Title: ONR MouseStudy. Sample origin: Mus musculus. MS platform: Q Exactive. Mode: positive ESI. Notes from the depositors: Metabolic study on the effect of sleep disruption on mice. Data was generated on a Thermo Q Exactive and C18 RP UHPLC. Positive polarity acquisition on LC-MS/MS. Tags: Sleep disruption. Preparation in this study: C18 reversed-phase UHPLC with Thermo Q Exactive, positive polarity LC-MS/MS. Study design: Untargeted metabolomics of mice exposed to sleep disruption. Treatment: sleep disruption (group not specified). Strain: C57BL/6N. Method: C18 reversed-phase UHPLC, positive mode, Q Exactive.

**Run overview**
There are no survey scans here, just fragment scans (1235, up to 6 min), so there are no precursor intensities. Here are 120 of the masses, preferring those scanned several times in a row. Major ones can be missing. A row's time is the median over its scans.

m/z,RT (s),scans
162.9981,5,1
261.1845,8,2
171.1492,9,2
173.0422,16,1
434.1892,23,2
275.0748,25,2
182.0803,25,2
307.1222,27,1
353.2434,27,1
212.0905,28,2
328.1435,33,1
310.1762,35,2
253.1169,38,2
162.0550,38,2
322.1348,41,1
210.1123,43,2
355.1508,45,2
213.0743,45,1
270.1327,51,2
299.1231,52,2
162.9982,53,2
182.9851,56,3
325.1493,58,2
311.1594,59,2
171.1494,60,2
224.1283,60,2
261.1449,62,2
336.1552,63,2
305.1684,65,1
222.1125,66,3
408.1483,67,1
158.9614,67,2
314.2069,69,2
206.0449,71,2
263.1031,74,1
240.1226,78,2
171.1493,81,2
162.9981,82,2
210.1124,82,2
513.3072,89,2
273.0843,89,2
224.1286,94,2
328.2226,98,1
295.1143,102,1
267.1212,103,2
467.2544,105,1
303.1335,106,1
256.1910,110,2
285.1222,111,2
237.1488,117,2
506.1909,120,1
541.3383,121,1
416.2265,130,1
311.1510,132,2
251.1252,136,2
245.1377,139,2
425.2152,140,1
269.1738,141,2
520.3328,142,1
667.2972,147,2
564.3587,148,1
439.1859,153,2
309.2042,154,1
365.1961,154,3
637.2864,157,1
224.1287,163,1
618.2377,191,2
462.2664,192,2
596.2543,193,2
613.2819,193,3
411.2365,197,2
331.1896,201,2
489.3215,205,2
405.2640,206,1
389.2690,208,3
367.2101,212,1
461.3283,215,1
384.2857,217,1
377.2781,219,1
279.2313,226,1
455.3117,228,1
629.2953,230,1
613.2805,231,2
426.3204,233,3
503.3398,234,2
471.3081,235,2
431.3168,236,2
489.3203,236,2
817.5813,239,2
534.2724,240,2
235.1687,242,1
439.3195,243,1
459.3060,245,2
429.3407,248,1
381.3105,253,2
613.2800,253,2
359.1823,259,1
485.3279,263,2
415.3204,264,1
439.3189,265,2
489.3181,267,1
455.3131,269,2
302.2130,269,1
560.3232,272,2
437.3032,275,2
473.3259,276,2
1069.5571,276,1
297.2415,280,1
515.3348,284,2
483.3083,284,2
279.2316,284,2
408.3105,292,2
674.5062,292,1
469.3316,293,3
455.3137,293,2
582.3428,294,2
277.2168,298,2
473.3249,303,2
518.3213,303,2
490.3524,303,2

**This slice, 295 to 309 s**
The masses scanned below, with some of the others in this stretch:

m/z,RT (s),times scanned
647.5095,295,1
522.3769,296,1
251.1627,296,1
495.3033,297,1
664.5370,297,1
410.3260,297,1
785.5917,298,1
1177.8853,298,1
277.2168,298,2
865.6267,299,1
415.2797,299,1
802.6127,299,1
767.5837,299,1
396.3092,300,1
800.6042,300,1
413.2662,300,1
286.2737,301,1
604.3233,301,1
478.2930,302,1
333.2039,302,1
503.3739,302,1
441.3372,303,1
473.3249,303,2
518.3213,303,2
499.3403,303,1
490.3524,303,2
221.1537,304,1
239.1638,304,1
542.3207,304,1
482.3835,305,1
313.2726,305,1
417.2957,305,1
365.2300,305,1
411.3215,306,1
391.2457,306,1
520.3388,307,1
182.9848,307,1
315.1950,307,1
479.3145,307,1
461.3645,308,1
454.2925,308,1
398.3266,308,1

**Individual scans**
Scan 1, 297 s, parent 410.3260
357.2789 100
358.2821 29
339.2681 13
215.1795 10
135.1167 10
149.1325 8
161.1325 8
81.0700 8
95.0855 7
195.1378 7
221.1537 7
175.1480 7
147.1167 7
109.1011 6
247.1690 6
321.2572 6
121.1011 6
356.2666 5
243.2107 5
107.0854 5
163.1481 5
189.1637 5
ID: Level 2: Deoxycholic acid | C24H40O4 | [M+NH4]+ | CC(CCC(=O)O)C1CCC2C3CCC4CC(O)CCC4(C)C3CC(O)C12C The spectrum does not separate it from ChenoDeoxyCholic acid (CC(CCC(=O)O)C1CCC2C3C(O)CC4CC(O)CCC4(C)C3CCC12C).
Assigned peaks: 81.0700 = C6H9+ | 95.0855 = C7H11+ | 107.0854 = C8H11+ | 109.1011 = C8H13+ | 135.1167 = C10H15+ | 147.1167 = C11H15+ | 149.1325 = C11H17+ | 161.1325 = C12H17+ | 163.1481 = C12H19+ | 175.1480 = C13H19+ | 189.1637 = C14H21+ | 195.1378 = C12H19O2+ | 215.1795 = C16H23+ | 221.1537 = C14H21O2+ | 321.2572 = C24H33+ | 339.2681 = C24H35O+ | 357.2789 = C24H37O2+ loss of 2 H2O + NH3

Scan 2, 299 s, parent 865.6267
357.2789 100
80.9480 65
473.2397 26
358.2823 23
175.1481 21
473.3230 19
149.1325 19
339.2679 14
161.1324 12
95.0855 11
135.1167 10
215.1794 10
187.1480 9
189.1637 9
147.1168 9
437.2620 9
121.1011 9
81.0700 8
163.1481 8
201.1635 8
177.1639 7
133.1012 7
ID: Tentative composition C50H86N2NaO8+. This ion alone may not settle the call. (p = 0.62).
Assigned peaks: 81.0700 = C6H9+ | 95.0855 = C7H11+ | 133.1012 = C10H13+ | 135.1167 = C10H15+ | 147.1168 = C11H15+ | 149.1325 = C11H17+ | 161.1324 = C12H17+ | 163.1481 = C12H19+ | 175.1481 = C13H19+ | 177.1639 = C13H21+ | 187.1480 = C14H19+ | 189.1637 = C14H21+ | 201.1635 = C15H21+ | 215.1794 = C16H23+

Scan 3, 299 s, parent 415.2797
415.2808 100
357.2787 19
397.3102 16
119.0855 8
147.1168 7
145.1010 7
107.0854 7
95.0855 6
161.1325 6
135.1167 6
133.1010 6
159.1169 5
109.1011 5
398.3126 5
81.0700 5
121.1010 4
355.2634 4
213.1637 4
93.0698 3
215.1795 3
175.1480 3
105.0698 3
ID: Appears at about the same time as scan 1, and the two masses fit one molecule, C24H40O4, as [M+NH4]+ there and [M+Na]+ here. [M+Na]+ of C24H40O4; probably Deoxycholic acid, CC(CCC(=O)O)C1CCC2C3CCC4CC(O)CCC4(C)C3CC(O)C12C or a near isomer. (p = 0.82).
Assigned peaks: 81.0700 = C6H9+ | 93.0698 = C7H9+ | 95.0855 = C7H11+ | 105.0698 = C8H9+ | 107.0854 = C8H11+ | 109.1011 = C8H13+ | 119.0855 = C9H11+ | 133.1010 = C10H13+ | 135.1167 = C10H15+ | 145.1010 = C11H13+ | 147.1168 = C11H15+ | 159.1169 = C12H15+ | 161.1325 = C12H17+ | 175.1480 = C13H19+ | 213.1637 = C16H21+ | 215.1795 = C16H23+ | 355.2634 = C24H35O2+ | 415.2808 = C24H40NaO4+ precursor
Ranked candidates for C24H40O4 [M+Na]+: Deoxycholic acid, CC(CCC(=O)O)C1CCC2C3CCC4CC(O)CCC4(C)C3CC(O)C12C, p=0.11 | 1beta,3alpha-Dihydroxy-5beta-cholan-24-oic Acid, CC(CCC(=O)O)C1CCC2C3CCC4CC(O)CC(O)C4(C)C3CCC12C, p=0.10 | CC(CCC(=O)O)C1CCC2C3CCC4CC(O)CCC4(C)C3C(O)CC12C, p=0.09 | COC(=O)CC(C)C1CCC2C3C(O)CC4CC(O)CCC4(C)C3CCC12C, p=0.06 | CC(CCC(=O)O)C1CCC2C3C(CCC12C)C1(C)CCCCC1CC3(O)O, p=0.06 | something else, p=0.58

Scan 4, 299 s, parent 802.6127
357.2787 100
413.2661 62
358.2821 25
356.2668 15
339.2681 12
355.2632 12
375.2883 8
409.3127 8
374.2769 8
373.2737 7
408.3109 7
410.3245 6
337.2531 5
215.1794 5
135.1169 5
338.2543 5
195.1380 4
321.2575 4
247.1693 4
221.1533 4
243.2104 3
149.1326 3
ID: Comes out with scan 1, and together they fit one molecule, C24H40O4, as [M+NH4]+ there and [2M+NH4]+ here. The ion is then C48H84NO8+.
Assigned peaks: 135.1169 = C10H15+ | 195.1380 = C12H19O2+ | 215.1794 = C16H23+ | 337.2531 = C24H33O+ | 338.2543 = C16H36NO6+ | 339.2681 = C24H35O+ | 355.2632 = C24H35O2+ | 357.2787 = C24H37O2+ | 373.2737 = C24H37O3+ | 375.2883 = C24H39O3+ | 408.3109 = C24H42NO4+ | 409.3127 = C28H41O2+ | 410.3245 = C24H44NO4+ | 413.2661 = C26H37O4+

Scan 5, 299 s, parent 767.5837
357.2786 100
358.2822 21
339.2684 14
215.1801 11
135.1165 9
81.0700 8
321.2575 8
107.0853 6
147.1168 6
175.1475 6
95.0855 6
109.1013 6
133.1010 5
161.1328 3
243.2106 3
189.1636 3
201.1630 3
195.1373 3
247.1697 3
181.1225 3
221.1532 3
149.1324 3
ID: C48H79O7+; most likely C48H78O7 as [M+H]+. No structure assigned. (p = 0.87).
Assigned peaks: 81.0700 = C6H9+ | 95.0855 = C7H11+ | 107.0853 = C8H11+ | 109.1013 = C8H13+ | 133.1010 = C10H13+ | 135.1165 = C10H15+ | 147.1168 = C11H15+ | 175.1475 = C13H19+ | 215.1801 = C16H23+ | 321.2575 = C24H33+ | 339.2684 = C24H35O+ | 357.2786 = C24H37O2+
Ranked candidates for C48H78O7 [M+H]+: CC(CCC(=O)OC1CCC2(C)C(C1)CC(O)C1C2CCC2(C)C(C(C)CCC(=O)O)CCC12)C1CCC2C3C(O)CC4CC(O)CCC4(C)C3CCC12C, p=0.12 | CC(CCC(=O)OC1CCC2(C)C(CCC3C2CC(O)C2(C)C(C(C)CCC(=O)O)CCC32)C1)C1CCC2C3CCC4CC(O)CCC4(C)C3CC(O)C12C, p=0.08 | CC(CCC(=O)O)C1CCC2C3C(O)CC4CC(OC(=O)CCC(C)C5CCC6C7CCC8CC(O)CCC8(C)C7CC(O)C56C)CCC4(C)C3CCC12C, p=0.03 | CC(CCC(=O)OC1CCC2(C)C(C1)CC(O)C1C2CCC2(C)C(C(C)CCC(=O)O)CCC12)C1CCC2C3CC(O)C4CC(O)CCC4(C)C3CCC12C, p=0.03 | CC(CCC(=O)OC1CC2CC(O)CCC2(C)C2CCC3(C)C(C(C)CCC(=O)O)CCC3C12)C1CCC2C3C(O)CC4CC(O)CCC4(C)C3CCC12C, p=0.03 | something else, p=0.71

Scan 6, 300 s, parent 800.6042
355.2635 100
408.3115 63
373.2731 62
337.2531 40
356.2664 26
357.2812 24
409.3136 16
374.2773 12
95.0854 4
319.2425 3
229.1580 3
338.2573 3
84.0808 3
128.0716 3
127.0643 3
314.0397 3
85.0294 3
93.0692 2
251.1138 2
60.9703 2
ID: Tentative composition C48H82NO8+. This ion alone may not settle the call. (p = 0.76).
Assigned peaks: 95.0854 = C7H11+ | 337.2531 = C24H33O+ | 355.2635 = C24H35O2+ | 357.2812 = C24H37O2+ | 373.2731 = C24H37O3+ | 408.3115 = C24H42NO4+

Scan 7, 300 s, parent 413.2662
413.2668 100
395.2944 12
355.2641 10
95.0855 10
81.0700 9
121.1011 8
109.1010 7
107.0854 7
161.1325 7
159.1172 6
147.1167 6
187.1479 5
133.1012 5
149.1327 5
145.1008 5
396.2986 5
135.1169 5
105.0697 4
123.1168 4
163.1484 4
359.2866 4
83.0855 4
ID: Tentative composition C24H38NaO4+. (p = 0.74).
Assigned peaks: 81.0700 = C6H9+ | 83.0855 = C6H11+ | 95.0855 = C7H11+ | 105.0697 = C8H9+ | 107.0854 = C8H11+ | 109.1010 = C8H13+ | 123.1168 = C9H15+ | 133.1012 = C10H13+ | 135.1169 = C10H15+ | 145.1008 = C11H13+ | 147.1167 = C11H15+ | 149.1327 = C11H17+ | 159.1172 = C12H15+ | 161.1325 = C12H17+ | 163.1484 = C12H19+ | 187.1479 = C14H19+ | 355.2641 = C24H35O2+ | 413.2668 = C24H38NaO4+ precursor

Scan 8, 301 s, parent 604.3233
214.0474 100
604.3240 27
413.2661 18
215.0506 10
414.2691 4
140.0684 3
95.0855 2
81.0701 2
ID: Tentative composition C34H47NNaO7+. (p = 0.64).
Assigned peaks: 214.0474 = C10H9NNaO3+ | 604.3240 = C34H47NNaO7+ precursor
Ranked candidates for C34H47NO7 [M+Na]+: CC(CCC(=O)O)C1CCC2C3C(O)CC4CC(OC(=O)CC5C(=O)Nc6ccccc65)CCC4(C)C3CC(O)C12C (in silico), p=0.23 | something else, p=0.77

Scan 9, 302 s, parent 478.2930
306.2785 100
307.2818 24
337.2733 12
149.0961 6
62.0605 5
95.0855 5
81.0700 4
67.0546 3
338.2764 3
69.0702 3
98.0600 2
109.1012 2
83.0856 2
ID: C23H45NO7P+; most likely C23H44NO7P as [M+H]+. No structure assigned. (p = 0.89).
Assigned peaks: 62.0605 = C2H8NO+ | 81.0700 = C6H9+ | 95.0855 = C7H11+ | 149.0961 = C10H13O+ | 306.2785 = C20H36NO+ | 337.2733 = C21H37O3+
Ranked candidates for C23H44NO7P [M+H]+: GP-NAE 18:2, CCCCCC=CCC=CCCCCCCCC(=O)NCCOP(=O)(O)OCC(O)CO, p=0.48 | CCCCCC=CCC=CCCCCCCCC(=O)C(CN)OP(=O)(O)OCC(O)CO, p=0.05 | something else, p=0.47

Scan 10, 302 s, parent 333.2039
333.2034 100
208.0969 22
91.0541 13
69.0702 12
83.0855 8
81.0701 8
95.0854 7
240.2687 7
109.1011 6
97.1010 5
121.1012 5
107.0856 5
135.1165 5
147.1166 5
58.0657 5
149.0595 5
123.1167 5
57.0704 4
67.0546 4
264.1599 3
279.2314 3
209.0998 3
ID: Tentative composition C18H30NaO4+. (p = 0.59).
Assigned peaks: 57.0704 = C4H9+ | 67.0546 = C5H7+ | 69.0702 = C5H9+ | 81.0701 = C6H9+ | 83.0855 = C6H11+ | 91.0541 = C7H7+ | 95.0854 = C7H11+ | 97.1010 = C7H13+ | 107.0856 = C8H11+ | 109.1011 = C8H13+ | 123.1167 = C9H15+ | 135.1165 = C10H15+ | 147.1166 = C11H15+ | 149.0595 = C9H9O2+ | 333.2034 = C18H30NaO4+ precursor

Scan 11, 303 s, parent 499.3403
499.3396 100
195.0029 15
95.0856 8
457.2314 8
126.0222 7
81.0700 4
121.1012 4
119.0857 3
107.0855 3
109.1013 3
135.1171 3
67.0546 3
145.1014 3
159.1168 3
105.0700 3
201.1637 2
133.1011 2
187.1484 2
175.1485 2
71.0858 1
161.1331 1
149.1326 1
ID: Tentative composition C29H48NaO5+. This scan alone may not settle the call. (p = 0.72).
Assigned peaks: 67.0546 = C5H7+ | 71.0858 = C5H11+ | 81.0700 = C6H9+ | 95.0856 = C7H11+ | 105.0700 = C8H9+ | 107.0855 = C8H11+ | 109.1013 = C8H13+ | 119.0857 = C9H11+ | 133.1011 = C10H13+ | 135.1171 = C10H15+ | 145.1014 = C11H13+ | 149.1326 = C11H17+ | 159.1168 = C12H15+ | 161.1331 = C12H17+ | 175.1485 = C13H19+ | 187.1484 = C14H19+ | 201.1637 = C15H21+ | 499.3396 = C29H48NaO5+ precursor

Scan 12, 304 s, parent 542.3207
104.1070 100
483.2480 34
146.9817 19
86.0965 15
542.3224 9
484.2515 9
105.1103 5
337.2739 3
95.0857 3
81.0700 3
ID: C26H50NNaO7P+; most likely C26H50NO7P as [M+Na]+. No structure assigned. (p = 0.97).
Assigned peaks: 86.0965 = C5H12N+ | 104.1070 = C5H14NO+ | 146.9817 = C2H5NaO4P+ | 483.2480 = C23H41NaO7P+ loss of C3H9N | 542.3224 = C26H50NNaO7P+ precursor

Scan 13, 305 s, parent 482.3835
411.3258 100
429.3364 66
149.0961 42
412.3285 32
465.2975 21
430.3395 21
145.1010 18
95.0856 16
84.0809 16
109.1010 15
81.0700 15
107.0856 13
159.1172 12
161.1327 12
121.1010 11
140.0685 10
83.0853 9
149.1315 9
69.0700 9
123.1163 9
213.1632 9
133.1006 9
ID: C28H52NO5+; most likely C28H48O5 as [M+NH4]+. No structure assigned. This scan alone may not settle the call. (p = 0.91).
Assigned peaks: 69.0700 = C5H9+ | 81.0700 = C6H9+ | 83.0853 = C6H11+ | 95.0856 = C7H11+ | 107.0856 = C8H11+ | 109.1010 = C8H13+ | 123.1163 = C9H15+ | 133.1006 = C10H13+ | 145.1010 = C11H13+ | 149.0961 = C10H13O+ | 149.1315 = C11H17+ | 159.1172 = C12H15+ | 161.1327 = C12H17+ | 213.1632 = C16H21+ | 411.3258 = C28H43O2+ | 429.3364 = C28H45O3+ loss of 2 H2O + NH3
Ranked candidates for C28H48O5 [M+NH4]+: CC(CCC(C)C1CCC2C3C(O)CC4CC(O)CCC4(C)C3CC(O)C12C)C(C)C(=O)O, p=0.04 | CCC1C(O)C2C3CCC(C(C)CC(C)C(=O)O)C3(C)C(O)CC2C2(C)CCC(O)CC12C, p=0.04 | CCC1C2CC(O)CCC2(C)C2CC(O)C3(C)C(C(C)CC(C)C(=O)O)CCC3C2C1(C)O, p=0.03 | something else, p=0.89

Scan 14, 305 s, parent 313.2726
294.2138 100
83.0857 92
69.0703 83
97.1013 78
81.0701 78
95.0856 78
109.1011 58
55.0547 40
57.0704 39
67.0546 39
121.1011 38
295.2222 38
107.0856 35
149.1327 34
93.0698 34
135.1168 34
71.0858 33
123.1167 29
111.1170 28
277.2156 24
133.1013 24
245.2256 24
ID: Ion formula C19H37O3+; adduct and structure open. (p = 1.00).
Assigned peaks: 55.0547 = C4H7+ | 57.0704 = C4H9+ | 67.0546 = C5H7+ | 69.0703 = C5H9+ | 71.0858 = C5H11+ | 81.0701 = C6H9+ | 83.0857 = C6H11+ | 93.0698 = C7H9+ | 95.0856 = C7H11+ | 97.1013 = C7H13+ | 107.0856 = C8H11+ | 109.1011 = C8H13+ | 111.1170 = C8H15+ | 123.1167 = C9H15+ | 133.1013 = C10H13+ | 135.1168 = C10H15+ | 149.1327 = C11H17+ | 245.2256 = C18H29+
Ranked candidates for C19H36O3 [M+H]+: CCCCCCCCC1OC1CCCCCCCC(=O)OC, p=0.11 | something else, p=0.89

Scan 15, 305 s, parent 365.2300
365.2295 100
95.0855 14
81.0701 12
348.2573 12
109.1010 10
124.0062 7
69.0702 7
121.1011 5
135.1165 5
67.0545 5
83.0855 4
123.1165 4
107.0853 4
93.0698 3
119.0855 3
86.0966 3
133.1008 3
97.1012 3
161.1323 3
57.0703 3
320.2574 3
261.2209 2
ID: Low-mass fragments fit 161.1323 C12H17+, 135.1165 C10H15+, 133.1008 C10H13+, 123.1165 C9H15+, 119.0855 C9H11+, 109.1010 C8H13+, 107.0853 C8H11+, 97.1012 C7H13+, 95.0855 C7H11+, 93.0698 C7H9+, 86.0966 C5H12N+, 83.0855 C6H11+, 81.0701 C6H9+, 69.0702 C5H9+, 67.0545 C5H7+, 57.0703 C4H9+.

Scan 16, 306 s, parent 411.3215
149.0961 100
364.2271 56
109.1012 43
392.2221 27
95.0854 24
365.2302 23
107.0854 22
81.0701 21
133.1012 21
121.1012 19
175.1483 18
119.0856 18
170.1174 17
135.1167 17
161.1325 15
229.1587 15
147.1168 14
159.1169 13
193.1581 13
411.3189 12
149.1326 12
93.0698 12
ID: Low-mass fragments fit 161.1325 C12H17+, 159.1169 C12H15+, 149.1326 C11H17+, 147.1168 C11H15+, 135.1167 C10H15+, 133.1012 C10H13+, 119.0856 C9H11+, 109.1012 C8H13+, 107.0854 C8H11+, 95.0854 C7H11+, 93.0698 C7H9+, 81.0701 C6H9+.

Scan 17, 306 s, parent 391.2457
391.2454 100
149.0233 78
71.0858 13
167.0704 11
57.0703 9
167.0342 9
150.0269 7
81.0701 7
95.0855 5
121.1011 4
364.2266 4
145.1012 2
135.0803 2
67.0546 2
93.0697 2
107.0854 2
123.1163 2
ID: C21H36NaO5+; most likely C21H36O5 as [M+Na]+. No structure assigned. This scan alone may not settle the call. (p = 0.88).
Assigned peaks: 57.0703 = C4H9+ | 71.0858 = C5H11+ | 81.0701 = C6H9+ | 95.0855 = C7H11+ | 149.0233 = C8H5O3+ | 167.0342 = C8H7O4+ | 167.0704 = C9H11O3+ | 391.2454 = C21H36NaO5+ precursor

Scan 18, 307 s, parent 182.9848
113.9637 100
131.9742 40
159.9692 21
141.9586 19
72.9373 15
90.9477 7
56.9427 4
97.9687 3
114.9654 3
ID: Reads as inorganic or metal-containing ion. (p = 0.80)

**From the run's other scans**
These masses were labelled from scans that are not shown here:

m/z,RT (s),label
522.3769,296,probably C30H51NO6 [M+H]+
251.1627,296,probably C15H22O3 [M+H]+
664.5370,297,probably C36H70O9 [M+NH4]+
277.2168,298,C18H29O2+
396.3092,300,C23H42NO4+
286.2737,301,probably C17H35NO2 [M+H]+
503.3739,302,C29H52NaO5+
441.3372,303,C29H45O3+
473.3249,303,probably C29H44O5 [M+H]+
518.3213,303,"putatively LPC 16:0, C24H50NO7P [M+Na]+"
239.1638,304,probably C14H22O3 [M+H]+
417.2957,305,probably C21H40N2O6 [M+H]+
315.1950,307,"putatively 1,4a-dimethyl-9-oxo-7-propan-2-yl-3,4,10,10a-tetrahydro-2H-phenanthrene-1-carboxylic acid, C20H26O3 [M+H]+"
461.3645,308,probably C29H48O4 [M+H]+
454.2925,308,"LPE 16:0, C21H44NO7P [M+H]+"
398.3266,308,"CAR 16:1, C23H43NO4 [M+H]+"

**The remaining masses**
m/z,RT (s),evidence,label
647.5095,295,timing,probably [M+H]+ of the molecule that gives 664.5370 (C36H70O9)
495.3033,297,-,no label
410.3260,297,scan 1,"putatively Deoxycholic acid or an isomer, C24H40O4 [M+NH4]+"
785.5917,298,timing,probably [2M+H]+ of the molecule that gives 410.3260 (putatively Deoxycholic acid or an isomer)
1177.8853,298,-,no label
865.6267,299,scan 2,tentatively C50H86N2NaO8+
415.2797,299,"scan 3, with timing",probably [M+Na]+ of the molecule that gives 410.3260 (putatively Deoxycholic acid or an isomer)
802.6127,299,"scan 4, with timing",probably [2M+NH4]+ of the molecule that gives 410.3260 (putatively Deoxycholic acid or an isomer)
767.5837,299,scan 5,probably C48H78O7 [M+H]+
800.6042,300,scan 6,tentatively C48H82NO8+
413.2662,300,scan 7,tentatively C24H38NaO4+
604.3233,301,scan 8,tentatively C34H47NNaO7+
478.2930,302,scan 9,probably C23H44NO7P [M+H]+
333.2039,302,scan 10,tentatively C18H30NaO4+
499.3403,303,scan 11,tentatively C29H48NaO5+
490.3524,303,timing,probably [M+NH4]+ of the molecule that gives 473.3249 (C29H44O5)
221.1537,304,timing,probably [M+H-H2O]+ of the molecule that gives 239.1638 (C14H22O3)
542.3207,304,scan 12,probably C26H50NO7P [M+Na]+
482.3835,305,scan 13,probably C28H48O5 [M+NH4]+
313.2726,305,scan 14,C19H37O3+
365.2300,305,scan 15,no label
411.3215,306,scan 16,no label
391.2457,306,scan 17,probably C21H36O5 [M+Na]+
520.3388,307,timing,probably [M+H]+ of the molecule that gives 542.3207 (C26H50NO7P)
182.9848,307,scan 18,probably an inorganic or metal-containing ion
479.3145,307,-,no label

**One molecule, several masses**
- At 297 s, 2 masses probably come from one molecule, C36H70O9: 664.5370 [M+NH4]+ and 647.5095 [M+H]+.
- At 297 s, 4 masses probably come from one molecule, putatively Deoxycholic acid or an isomer (C24H40O4): 410.3260 [M+NH4]+, 415.2797 [M+Na]+, 785.5917 [2M+H]+ and 802.6127 [2M+NH4]+.
- At 303 s, 2 masses probably come from one molecule, C29H44O5: 473.3249 [M+H]+ and 490.3524 [M+NH4]+.
- At 304 s, 2 masses probably come from one molecule, C14H22O3: 239.1638 [M+H]+ and 221.1537 [M+H-H2O]+.
- At 304 s, 2 masses probably come from one molecule, C26H50NO7P: 542.3207 [M+Na]+ and 520.3388 [M+H]+.